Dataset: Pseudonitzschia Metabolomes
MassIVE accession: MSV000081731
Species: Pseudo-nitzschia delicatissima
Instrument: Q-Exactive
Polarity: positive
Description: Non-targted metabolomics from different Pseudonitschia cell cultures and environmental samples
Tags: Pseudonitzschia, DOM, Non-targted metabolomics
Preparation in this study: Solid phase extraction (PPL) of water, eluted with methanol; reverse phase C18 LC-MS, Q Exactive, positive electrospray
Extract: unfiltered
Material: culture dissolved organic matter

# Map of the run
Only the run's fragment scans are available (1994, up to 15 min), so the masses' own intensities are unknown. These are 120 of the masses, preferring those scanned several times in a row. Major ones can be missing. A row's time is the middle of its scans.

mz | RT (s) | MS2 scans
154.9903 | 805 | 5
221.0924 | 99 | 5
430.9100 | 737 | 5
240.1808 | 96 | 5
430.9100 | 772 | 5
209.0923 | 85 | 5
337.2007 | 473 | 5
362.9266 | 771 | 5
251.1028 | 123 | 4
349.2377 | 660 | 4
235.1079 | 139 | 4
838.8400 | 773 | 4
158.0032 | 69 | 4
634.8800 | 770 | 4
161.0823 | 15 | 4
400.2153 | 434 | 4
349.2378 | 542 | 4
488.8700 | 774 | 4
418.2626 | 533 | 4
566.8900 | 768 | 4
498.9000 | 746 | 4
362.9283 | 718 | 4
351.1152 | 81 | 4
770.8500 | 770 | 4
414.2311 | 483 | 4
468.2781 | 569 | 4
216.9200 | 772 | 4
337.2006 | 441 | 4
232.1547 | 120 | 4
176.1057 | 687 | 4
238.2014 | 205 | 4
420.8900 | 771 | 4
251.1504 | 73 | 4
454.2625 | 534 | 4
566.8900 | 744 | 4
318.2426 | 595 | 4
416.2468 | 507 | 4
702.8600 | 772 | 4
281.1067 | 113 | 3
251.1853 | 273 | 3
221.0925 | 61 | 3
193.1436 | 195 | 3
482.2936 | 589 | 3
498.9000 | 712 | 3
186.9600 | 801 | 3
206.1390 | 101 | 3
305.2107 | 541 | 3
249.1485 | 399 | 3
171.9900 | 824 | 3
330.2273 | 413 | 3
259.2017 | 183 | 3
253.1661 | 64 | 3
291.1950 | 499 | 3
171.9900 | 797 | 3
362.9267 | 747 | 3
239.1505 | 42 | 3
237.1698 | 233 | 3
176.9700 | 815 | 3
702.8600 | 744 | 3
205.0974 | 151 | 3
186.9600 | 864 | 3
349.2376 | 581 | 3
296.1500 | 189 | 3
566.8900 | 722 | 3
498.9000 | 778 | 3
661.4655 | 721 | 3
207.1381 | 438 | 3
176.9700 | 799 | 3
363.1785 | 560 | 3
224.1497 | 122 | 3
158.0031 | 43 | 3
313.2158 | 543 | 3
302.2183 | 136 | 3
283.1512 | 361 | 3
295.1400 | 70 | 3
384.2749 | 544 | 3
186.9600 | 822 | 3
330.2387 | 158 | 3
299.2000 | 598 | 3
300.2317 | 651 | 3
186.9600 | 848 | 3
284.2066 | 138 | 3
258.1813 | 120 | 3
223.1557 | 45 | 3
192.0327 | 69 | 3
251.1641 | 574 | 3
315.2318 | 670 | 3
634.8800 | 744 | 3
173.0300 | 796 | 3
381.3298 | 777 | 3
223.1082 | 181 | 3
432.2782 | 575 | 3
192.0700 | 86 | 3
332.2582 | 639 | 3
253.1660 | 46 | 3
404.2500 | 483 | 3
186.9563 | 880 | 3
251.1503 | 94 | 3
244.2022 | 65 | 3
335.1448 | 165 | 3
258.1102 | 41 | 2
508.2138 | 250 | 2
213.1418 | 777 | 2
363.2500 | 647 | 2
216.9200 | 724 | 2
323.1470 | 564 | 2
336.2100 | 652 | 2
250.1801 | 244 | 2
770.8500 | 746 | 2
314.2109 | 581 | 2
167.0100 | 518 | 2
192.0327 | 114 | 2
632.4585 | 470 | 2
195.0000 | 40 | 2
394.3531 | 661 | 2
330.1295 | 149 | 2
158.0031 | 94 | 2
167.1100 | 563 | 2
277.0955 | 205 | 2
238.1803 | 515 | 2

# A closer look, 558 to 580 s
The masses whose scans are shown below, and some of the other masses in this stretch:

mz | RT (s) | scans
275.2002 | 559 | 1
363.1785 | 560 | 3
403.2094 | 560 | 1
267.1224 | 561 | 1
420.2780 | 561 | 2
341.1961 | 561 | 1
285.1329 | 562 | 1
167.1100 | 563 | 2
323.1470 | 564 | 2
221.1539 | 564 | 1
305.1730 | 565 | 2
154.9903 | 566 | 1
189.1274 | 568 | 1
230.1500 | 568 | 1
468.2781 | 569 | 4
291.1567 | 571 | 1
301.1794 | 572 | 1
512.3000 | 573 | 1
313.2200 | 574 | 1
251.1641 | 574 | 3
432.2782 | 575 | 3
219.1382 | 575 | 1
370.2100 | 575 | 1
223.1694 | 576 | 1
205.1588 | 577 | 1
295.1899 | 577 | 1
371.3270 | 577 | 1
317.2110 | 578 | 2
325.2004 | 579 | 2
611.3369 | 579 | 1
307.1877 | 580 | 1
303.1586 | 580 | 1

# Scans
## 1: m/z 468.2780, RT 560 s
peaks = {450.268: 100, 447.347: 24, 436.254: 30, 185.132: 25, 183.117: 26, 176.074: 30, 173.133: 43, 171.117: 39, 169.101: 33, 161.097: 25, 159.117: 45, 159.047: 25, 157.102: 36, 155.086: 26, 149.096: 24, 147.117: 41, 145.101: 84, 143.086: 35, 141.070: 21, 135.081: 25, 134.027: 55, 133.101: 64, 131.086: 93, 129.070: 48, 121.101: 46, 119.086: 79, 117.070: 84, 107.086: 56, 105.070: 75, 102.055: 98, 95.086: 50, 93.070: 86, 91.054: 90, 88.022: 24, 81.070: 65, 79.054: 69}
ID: The ion is C25H42NO5S+.
Assigned peaks: 450.268 C25H40NO4S+ (loss of H2O); 185.132 C14H17+; 183.117 C14H15+; 176.074 C7H14NO2S+; 173.133 C13H17+; 171.117 C13H15+; 169.101 C13H13+; 161.097 C11H13O+; 159.117 C12H15+; 159.047 C7H11O2S+; 157.102 C12H13+; 155.086 C12H11+; 149.096 C10H13O+; 147.117 C11H15+; 145.101 C11H13+; 143.086 C11H11+; 141.070 C11H9+; 135.081 C9H11O+; 134.027 C4H8NO2S+; 133.101 C10H13+; 131.086 C10H11+; 129.070 C10H9+; 121.101 C9H13+; 119.086 C9H11+; 117.070 C9H9+; 107.086 C8H11+; 105.070 C8H9+; 102.055 C4H8NO2+; 95.086 C7H11+; 93.070 C7H9+; 91.054 C7H7+; 88.022 C3H6NS+; 81.070 C6H9+; 79.054 C6H7+

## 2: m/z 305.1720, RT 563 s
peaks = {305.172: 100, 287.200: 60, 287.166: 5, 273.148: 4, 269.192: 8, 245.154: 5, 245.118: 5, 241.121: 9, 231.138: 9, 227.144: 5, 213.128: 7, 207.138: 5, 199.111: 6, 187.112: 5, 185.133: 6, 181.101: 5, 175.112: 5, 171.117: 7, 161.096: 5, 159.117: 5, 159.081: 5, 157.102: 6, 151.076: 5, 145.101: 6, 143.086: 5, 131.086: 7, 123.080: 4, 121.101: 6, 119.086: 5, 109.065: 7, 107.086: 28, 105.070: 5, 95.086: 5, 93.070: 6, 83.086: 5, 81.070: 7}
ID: Small ions: 123.080 C8H11O+, 121.101 C9H13+, 119.086 C9H11+, 109.065 C7H9O+, 107.086 C8H11+, 105.070 C8H9+, 95.086 C7H11+, 93.070 C7H9+, 83.086 C6H11+, 81.070 C6H9+.

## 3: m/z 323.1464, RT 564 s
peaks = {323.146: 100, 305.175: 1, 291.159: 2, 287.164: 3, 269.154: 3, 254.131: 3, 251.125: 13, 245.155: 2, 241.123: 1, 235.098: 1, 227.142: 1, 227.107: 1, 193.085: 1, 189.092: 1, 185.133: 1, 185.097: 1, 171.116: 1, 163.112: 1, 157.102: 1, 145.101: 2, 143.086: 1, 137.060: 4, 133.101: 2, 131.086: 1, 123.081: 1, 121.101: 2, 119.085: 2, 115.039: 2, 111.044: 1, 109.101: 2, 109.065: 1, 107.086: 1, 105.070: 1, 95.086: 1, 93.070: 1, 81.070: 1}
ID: Likely formula C15H24O6 ([M+Na]+, ion C15H24NaO6+).
Assigned peaks: 323.146 C15H24NaO6+ precursor; 251.125 C12H20NaO4+ (loss of C3H4O2); 235.098 C13H15O4+; 227.107 C15H15O2+; 189.092 C12H13O2+; 185.133 C14H17+; 185.097 C13H13O+; 171.116 C13H15+; 163.112 C11H15O+; 157.102 C12H13+; 145.101 C11H13+; 143.086 C11H11+; 137.060 C8H9O2+; 133.101 C10H13+; 131.086 C10H11+; 123.081 C8H11O+; 121.101 C9H13+; 119.085 C9H11+; 115.039 C5H7O3+; 111.044 C6H7O2+; 109.101 C8H13+; 109.065 C7H9O+; 107.086 C8H11+; 105.070 C8H9+; 95.086 C7H11+; 93.070 C7H9+; 81.070 C6H9+

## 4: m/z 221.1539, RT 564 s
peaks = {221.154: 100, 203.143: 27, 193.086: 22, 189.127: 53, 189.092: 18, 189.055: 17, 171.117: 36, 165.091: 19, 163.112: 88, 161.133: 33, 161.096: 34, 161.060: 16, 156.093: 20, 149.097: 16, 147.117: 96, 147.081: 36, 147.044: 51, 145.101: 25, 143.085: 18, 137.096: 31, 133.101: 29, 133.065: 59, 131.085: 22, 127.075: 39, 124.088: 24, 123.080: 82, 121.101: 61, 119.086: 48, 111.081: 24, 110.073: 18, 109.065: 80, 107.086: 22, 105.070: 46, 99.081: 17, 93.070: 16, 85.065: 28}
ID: The ion is C14H21O2+.
Assigned peaks: 221.154 C14H21O2+ precursor; 203.143 C14H19O+ (loss of H2O); 189.127 C13H17O+ (loss of CH4O); 171.117 C13H15+; 165.091 C10H13O2+ (loss of C4H8); 163.112 C11H15O+ (loss of C3H6O); 161.133 C12H17+ (loss of C2H4O2); 161.096 C11H13O+ (loss of C3H8O); 156.093 C12H12+•; 149.097 C10H13O+ (loss of C4H8O); 147.117 C11H15+ (loss of C3H6O2); 147.081 C10H11O+ (loss of C4H10O); 145.101 C11H13+ (loss of C3H8O2); 143.085 C11H11+; 137.096 C9H13O+ (loss of C5H8O); 133.101 C10H13+ (loss of C4H8O2); 133.065 C9H9O+ (loss of C5H12O); 131.085 C10H11+ (loss of C4H10O2); 127.075 C7H11O2+ (loss of C7H10); 123.080 C8H11O+ (loss of C6H10O); 121.101 C9H13+; 119.086 C9H11+; 111.081 C7H11O+; 109.065 C7H9O+; 107.086 C8H11+; 105.070 C8H9+; 99.081 C6H11O+; 93.070 C7H9+; 85.065 C5H9O+

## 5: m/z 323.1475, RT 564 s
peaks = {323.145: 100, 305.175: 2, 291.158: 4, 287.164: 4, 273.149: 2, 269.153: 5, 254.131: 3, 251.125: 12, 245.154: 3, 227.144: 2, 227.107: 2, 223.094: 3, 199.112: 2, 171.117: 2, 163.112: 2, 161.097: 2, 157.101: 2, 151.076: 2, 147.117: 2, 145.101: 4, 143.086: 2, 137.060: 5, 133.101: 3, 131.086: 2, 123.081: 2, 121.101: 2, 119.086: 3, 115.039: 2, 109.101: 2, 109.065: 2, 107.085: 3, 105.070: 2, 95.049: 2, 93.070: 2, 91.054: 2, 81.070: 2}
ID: Small ions: 171.117 C13H15+, 163.112 C11H15O+, 157.101 C12H13+, 147.117 C11H15+, 145.101 C11H13+, 143.086 C11H11+, 133.101 C10H13+, 131.086 C10H11+, 123.081 C8H11O+, 121.101 C9H13+, 119.086 C9H11+, 115.039 C5H7O3+, 109.101 C8H13+, 109.065 C7H9O+, 107.085 C8H11+, 105.070 C8H9+, 95.049 C6H7O+, 93.070 C7H9+, 91.054 C7H7+, 81.070 C6H9+.

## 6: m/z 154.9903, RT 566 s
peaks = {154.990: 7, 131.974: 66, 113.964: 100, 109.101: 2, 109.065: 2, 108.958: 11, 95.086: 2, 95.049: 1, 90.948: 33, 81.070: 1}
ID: Likely iron adduct ion: FeC4H7N2O+.

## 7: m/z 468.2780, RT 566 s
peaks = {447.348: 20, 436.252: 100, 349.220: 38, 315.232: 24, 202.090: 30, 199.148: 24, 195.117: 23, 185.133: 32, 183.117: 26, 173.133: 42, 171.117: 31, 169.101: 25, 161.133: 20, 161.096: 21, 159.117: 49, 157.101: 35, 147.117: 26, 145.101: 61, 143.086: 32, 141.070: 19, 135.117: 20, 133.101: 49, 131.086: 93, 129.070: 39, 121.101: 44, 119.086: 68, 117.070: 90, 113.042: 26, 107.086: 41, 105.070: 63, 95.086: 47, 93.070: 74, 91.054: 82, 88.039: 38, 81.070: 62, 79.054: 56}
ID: Likely formula C25H41NO5S ([M+H]+, ion C25H42NO5S+).
Assigned peaks: 436.252 C24H38NO4S+ (loss of CH4O); 349.220 C21H33O2S+; 315.232 C21H31O2+; 202.090 C9H16NO2S+; 199.148 C15H19+; 195.117 C15H15+; 185.133 C14H17+; 183.117 C14H15+; 173.133 C13H17+; 171.117 C13H15+; 169.101 C13H13+; 161.133 C12H17+; 161.096 C11H13O+; 159.117 C12H15+; 157.101 C12H13+; 147.117 C11H15+; 145.101 C11H13+; 143.086 C11H11+; 141.070 C11H9+; 135.117 C10H15+; 133.101 C10H13+; 131.086 C10H11+; 129.070 C10H9+; 121.101 C9H13+; 119.086 C9H11+; 117.070 C9H9+; 113.042 C6H9S+; 107.086 C8H11+; 105.070 C8H9+; 95.086 C7H11+; 93.070 C7H9+; 91.054 C7H7+; 88.039 C3H6NO2+; 81.070 C6H9+; 79.054 C6H7+

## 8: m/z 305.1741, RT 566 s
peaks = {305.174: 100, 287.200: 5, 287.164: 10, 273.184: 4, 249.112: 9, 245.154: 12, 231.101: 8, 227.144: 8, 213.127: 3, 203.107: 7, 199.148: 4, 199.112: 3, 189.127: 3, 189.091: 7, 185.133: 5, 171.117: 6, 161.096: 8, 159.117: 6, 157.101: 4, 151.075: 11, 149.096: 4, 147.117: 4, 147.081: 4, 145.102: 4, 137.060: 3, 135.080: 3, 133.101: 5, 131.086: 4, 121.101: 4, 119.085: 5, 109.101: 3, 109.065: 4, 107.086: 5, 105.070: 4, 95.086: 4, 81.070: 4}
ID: The ion is C18H25O4+.
Assigned peaks: 305.174 C18H25O4+ precursor; 287.164 C18H23O3+ (loss of H2O); 249.112 C14H17O4+ (loss of C4H8); 245.154 C16H21O2+ (loss of C2H4O2); 231.101 C14H15O3+ (loss of C4H10O); 227.144 C16H19O+ (loss of C2H6O3); 213.127 C15H17O+ (loss of C3H8O3); 203.107 C13H15O2+; 199.148 C15H19+; 199.112 C14H15O+; 189.127 C13H17O+; 189.091 C12H13O2+; 185.133 C14H17+; 171.117 C13H15+; 161.096 C11H13O+; 159.117 C12H15+; 157.101 C12H13+; 151.075 C9H11O2+; 149.096 C10H13O+; 147.117 C11H15+; 147.081 C10H11O+; 145.102 C11H13+; 137.060 C8H9O2+; 135.080 C9H11O+; 133.101 C10H13+; 131.086 C10H11+; 121.101 C9H13+; 119.085 C9H11+; 109.101 C8H13+; 109.065 C7H9O+; 107.086 C8H11+; 105.070 C8H9+; 95.086 C7H11+; 81.070 C6H9+

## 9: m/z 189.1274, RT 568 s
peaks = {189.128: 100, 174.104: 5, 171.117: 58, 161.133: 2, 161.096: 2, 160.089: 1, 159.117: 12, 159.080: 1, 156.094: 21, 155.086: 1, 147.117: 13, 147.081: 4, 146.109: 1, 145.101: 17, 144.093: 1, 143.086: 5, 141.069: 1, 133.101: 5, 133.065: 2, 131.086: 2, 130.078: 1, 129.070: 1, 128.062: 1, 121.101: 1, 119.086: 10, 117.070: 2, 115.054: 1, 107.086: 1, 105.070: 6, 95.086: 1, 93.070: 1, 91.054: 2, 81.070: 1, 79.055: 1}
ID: The ion is C13H17O+.
Assigned peaks: 189.128 C13H17O+ precursor; 171.117 C13H15+ (loss of H2O); 159.117 C12H15+ (loss of CH2O); 156.094 C12H12+•; 147.117 C11H15+ (loss of C2H2O); 147.081 C10H11O+ (loss of C3H6); 145.101 C11H13+ (loss of C2H4O); 143.086 C11H11+ (loss of C2H6O); 133.101 C10H13+ (loss of C3H4O); 131.086 C10H11+ (loss of C3H6O); 119.086 C9H11+ (loss of C4H6O); 105.070 C8H9+ (loss of C5H8O)

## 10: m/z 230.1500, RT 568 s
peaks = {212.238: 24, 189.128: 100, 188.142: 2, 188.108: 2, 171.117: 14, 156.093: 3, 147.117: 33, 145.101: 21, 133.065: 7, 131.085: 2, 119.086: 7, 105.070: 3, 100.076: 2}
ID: Small ions: 147.117 C11H15+, 119.086 C9H11+.

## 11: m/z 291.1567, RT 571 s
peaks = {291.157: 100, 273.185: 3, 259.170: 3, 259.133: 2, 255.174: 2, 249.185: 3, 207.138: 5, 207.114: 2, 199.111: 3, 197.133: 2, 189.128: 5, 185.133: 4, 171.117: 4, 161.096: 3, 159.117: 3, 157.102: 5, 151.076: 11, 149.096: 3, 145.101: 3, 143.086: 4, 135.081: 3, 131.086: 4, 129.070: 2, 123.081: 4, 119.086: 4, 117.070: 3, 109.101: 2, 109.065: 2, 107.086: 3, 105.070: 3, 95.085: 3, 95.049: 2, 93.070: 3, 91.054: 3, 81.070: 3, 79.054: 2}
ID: Best ion formula, uncertain: C15H24NaO4+.
Assigned peaks: 291.157 C15H24NaO4+ precursor; 207.138 C13H19O2+ (loss of C2H5NaO2); 199.111 C14H15O+; 197.133 C15H17+; 189.128 C13H17O+; 185.133 C14H17+; 171.117 C13H15+; 161.096 C11H13O+; 159.117 C12H15+; 157.102 C12H13+; 151.076 C9H11O2+; 149.096 C10H13O+; 145.101 C11H13+; 143.086 C11H11+; 135.081 C9H11O+; 131.086 C10H11+; 129.070 C10H9+; 123.081 C8H11O+; 119.086 C9H11+; 117.070 C9H9+; 109.101 C8H13+; 109.065 C7H9O+; 107.086 C8H11+; 105.070 C8H9+; 95.085 C7H11+; 95.049 C6H7O+; 93.070 C7H9+; 91.054 C7H7+; 81.070 C6H9+; 79.054 C6H7+

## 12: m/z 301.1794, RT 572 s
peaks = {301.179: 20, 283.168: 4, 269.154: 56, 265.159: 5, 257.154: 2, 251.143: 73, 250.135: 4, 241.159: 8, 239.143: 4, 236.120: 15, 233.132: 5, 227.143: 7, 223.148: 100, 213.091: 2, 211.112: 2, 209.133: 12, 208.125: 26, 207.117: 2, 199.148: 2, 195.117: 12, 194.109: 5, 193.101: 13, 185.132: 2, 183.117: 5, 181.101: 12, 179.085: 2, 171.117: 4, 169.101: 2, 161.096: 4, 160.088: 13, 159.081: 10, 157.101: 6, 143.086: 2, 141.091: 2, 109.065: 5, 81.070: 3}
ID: The ion is C19H25O3+.
Assigned peaks: 301.179 C19H25O3+ precursor; 283.168 C19H23O2+ (loss of H2O); 269.154 C18H21O2+ (loss of CH4O); 265.159 C19H21O+ (loss of 2 H2O); 251.143 C18H19O+; 241.159 C17H21O+ (loss of C2H4O2); 236.120 C17H16O+•; 233.132 C18H17+; 227.143 C16H19O+ (loss of C3H6O2); 223.148 C17H19+ (loss of C2H6O3); 209.133 C16H17+ (loss of C3H8O3); 208.125 C16H16+•; 195.117 C15H15+; 183.117 C14H15+; 181.101 C14H13+; 160.088 C11H12O+•; 159.081 C11H11O+; 157.101 C12H13+; 109.065 C7H9O+

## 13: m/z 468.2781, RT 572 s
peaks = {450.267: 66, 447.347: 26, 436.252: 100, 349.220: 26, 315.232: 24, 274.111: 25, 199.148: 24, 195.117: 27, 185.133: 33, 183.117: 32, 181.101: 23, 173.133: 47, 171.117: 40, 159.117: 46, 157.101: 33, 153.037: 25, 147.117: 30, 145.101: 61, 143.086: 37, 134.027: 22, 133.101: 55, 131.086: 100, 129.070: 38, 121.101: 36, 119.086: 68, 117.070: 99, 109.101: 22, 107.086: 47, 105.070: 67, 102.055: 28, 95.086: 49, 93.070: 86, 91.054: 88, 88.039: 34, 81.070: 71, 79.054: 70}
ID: The ion is C25H42NO5S+.
Assigned peaks: 450.267 C25H40NO4S+ (loss of H2O); 436.252 C24H38NO4S+ (loss of CH4O); 349.220 C21H33O2S+; 315.232 C21H31O2+; 274.111 C12H20NO4S+; 199.148 C15H19+; 195.117 C15H15+; 185.133 C14H17+; 183.117 C14H15+; 181.101 C14H13+; 173.133 C13H17+; 171.117 C13H15+; 159.117 C12H15+; 157.101 C12H13+; 153.037 C8H9OS+; 147.117 C11H15+; 145.101 C11H13+; 143.086 C11H11+; 134.027 C4H8NO2S+; 133.101 C10H13+; 131.086 C10H11+; 129.070 C10H9+; 121.101 C9H13+; 119.086 C9H11+; 117.070 C9H9+; 109.101 C8H13+; 107.086 C8H11+; 105.070 C8H9+; 102.055 C4H8NO2+; 95.086 C7H11+; 93.070 C7H9+; 91.054 C7H7+; 88.039 C3H6NO2+; 81.070 C6H9+; 79.054 C6H7+

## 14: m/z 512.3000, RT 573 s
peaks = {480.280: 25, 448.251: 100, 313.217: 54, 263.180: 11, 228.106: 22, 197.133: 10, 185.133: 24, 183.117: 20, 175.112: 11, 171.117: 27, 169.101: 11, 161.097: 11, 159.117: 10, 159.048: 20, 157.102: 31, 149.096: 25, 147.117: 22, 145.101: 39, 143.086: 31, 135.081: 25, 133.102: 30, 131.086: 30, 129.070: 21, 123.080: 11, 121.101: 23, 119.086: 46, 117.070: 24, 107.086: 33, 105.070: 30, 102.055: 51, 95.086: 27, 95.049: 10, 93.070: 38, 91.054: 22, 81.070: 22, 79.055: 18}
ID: Small ions: 171.117 C13H15+, 169.101 C13H13+, 159.117 C12H15+, 157.102 C12H13+, 149.096 C10H13O+, 147.117 C11H15+, 145.101 C11H13+, 143.086 C11H11+, 135.081 C9H11O+, 133.102 C10H13+, 131.086 C10H11+, 129.070 C10H9+, 121.101 C9H13+, 119.086 C9H11+, 117.070 C9H9+, 107.086 C8H11+, 105.070 C8H9+, 102.055 C4H8NO2+, 95.086 C7H11+, 95.049 C6H7O+, 93.070 C7H9+, 91.054 C7H7+, 81.070 C6H9+, 79.055 C6H7+.

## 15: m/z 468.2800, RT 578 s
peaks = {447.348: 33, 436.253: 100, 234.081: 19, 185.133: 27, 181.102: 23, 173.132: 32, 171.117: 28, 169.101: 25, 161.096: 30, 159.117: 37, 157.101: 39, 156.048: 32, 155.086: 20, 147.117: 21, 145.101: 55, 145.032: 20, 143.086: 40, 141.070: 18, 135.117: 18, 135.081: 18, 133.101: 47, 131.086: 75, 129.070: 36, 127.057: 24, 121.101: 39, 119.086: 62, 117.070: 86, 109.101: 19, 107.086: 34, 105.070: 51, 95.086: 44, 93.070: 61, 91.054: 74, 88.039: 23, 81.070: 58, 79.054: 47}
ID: Likely formula C25H41NO5S ([M+H]+, ion C25H42NO5S+).
Assigned peaks: 436.253 C24H38NO4S+ (loss of CH4O); 234.081 C9H16NO4S+; 185.133 C14H17+; 181.102 C14H13+; 173.132 C13H17+; 171.117 C13H15+; 169.101 C13H13+; 161.096 C11H13O+; 159.117 C12H15+; 157.101 C12H13+; 156.048 C7H10NOS+; 155.086 C12H11+; 147.117 C11H15+; 145.101 C11H13+; 145.032 C6H9O2S+; 143.086 C11H11+; 141.070 C11H9+; 135.117 C10H15+; 135.081 C9H11O+; 133.101 C10H13+; 131.086 C10H11+; 129.070 C10H9+; 121.101 C9H13+; 119.086 C9H11+; 117.070 C9H9+; 109.101 C8H13+; 107.086 C8H11+; 105.070 C8H9+; 95.086 C7H11+; 93.070 C7H9+; 91.054 C7H7+; 88.039 C3H6NO2+; 81.070 C6H9+; 79.054 C6H7+

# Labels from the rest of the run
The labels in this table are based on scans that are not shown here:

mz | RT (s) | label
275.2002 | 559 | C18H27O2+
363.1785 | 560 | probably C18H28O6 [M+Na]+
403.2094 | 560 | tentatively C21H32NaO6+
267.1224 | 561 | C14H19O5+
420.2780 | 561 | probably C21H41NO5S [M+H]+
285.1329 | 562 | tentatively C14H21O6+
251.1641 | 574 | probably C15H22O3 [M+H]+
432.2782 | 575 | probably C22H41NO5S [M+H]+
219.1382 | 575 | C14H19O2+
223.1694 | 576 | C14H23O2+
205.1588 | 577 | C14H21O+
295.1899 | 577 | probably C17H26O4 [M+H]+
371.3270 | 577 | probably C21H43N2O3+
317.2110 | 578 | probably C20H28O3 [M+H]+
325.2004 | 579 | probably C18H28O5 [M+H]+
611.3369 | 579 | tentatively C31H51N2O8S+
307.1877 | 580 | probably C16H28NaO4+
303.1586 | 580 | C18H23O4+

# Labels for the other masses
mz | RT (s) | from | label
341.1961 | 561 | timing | probably [M+H]+ of the molecule that gives 363.1785 (C18H28O6)
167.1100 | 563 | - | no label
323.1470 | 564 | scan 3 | probably C15H24O6 [M+Na]+
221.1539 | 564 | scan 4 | C14H21O2+
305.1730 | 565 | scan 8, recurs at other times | C18H25O4+ (perhaps background, or a peak's tail)
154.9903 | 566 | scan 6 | probably an iron adduct ion
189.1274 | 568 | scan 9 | C13H17O+
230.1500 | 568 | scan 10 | no label
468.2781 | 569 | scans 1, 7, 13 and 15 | probably C25H41NO5S [M+H]+
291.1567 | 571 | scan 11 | tentatively C15H24NaO4+
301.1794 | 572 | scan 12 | C19H25O3+
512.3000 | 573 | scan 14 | no label
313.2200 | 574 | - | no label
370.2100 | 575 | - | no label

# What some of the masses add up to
- At 560 s, 2 masses probably come from one molecule, C18H28O6: 363.1785 [M+Na]+ and 341.1961 [M+H]+.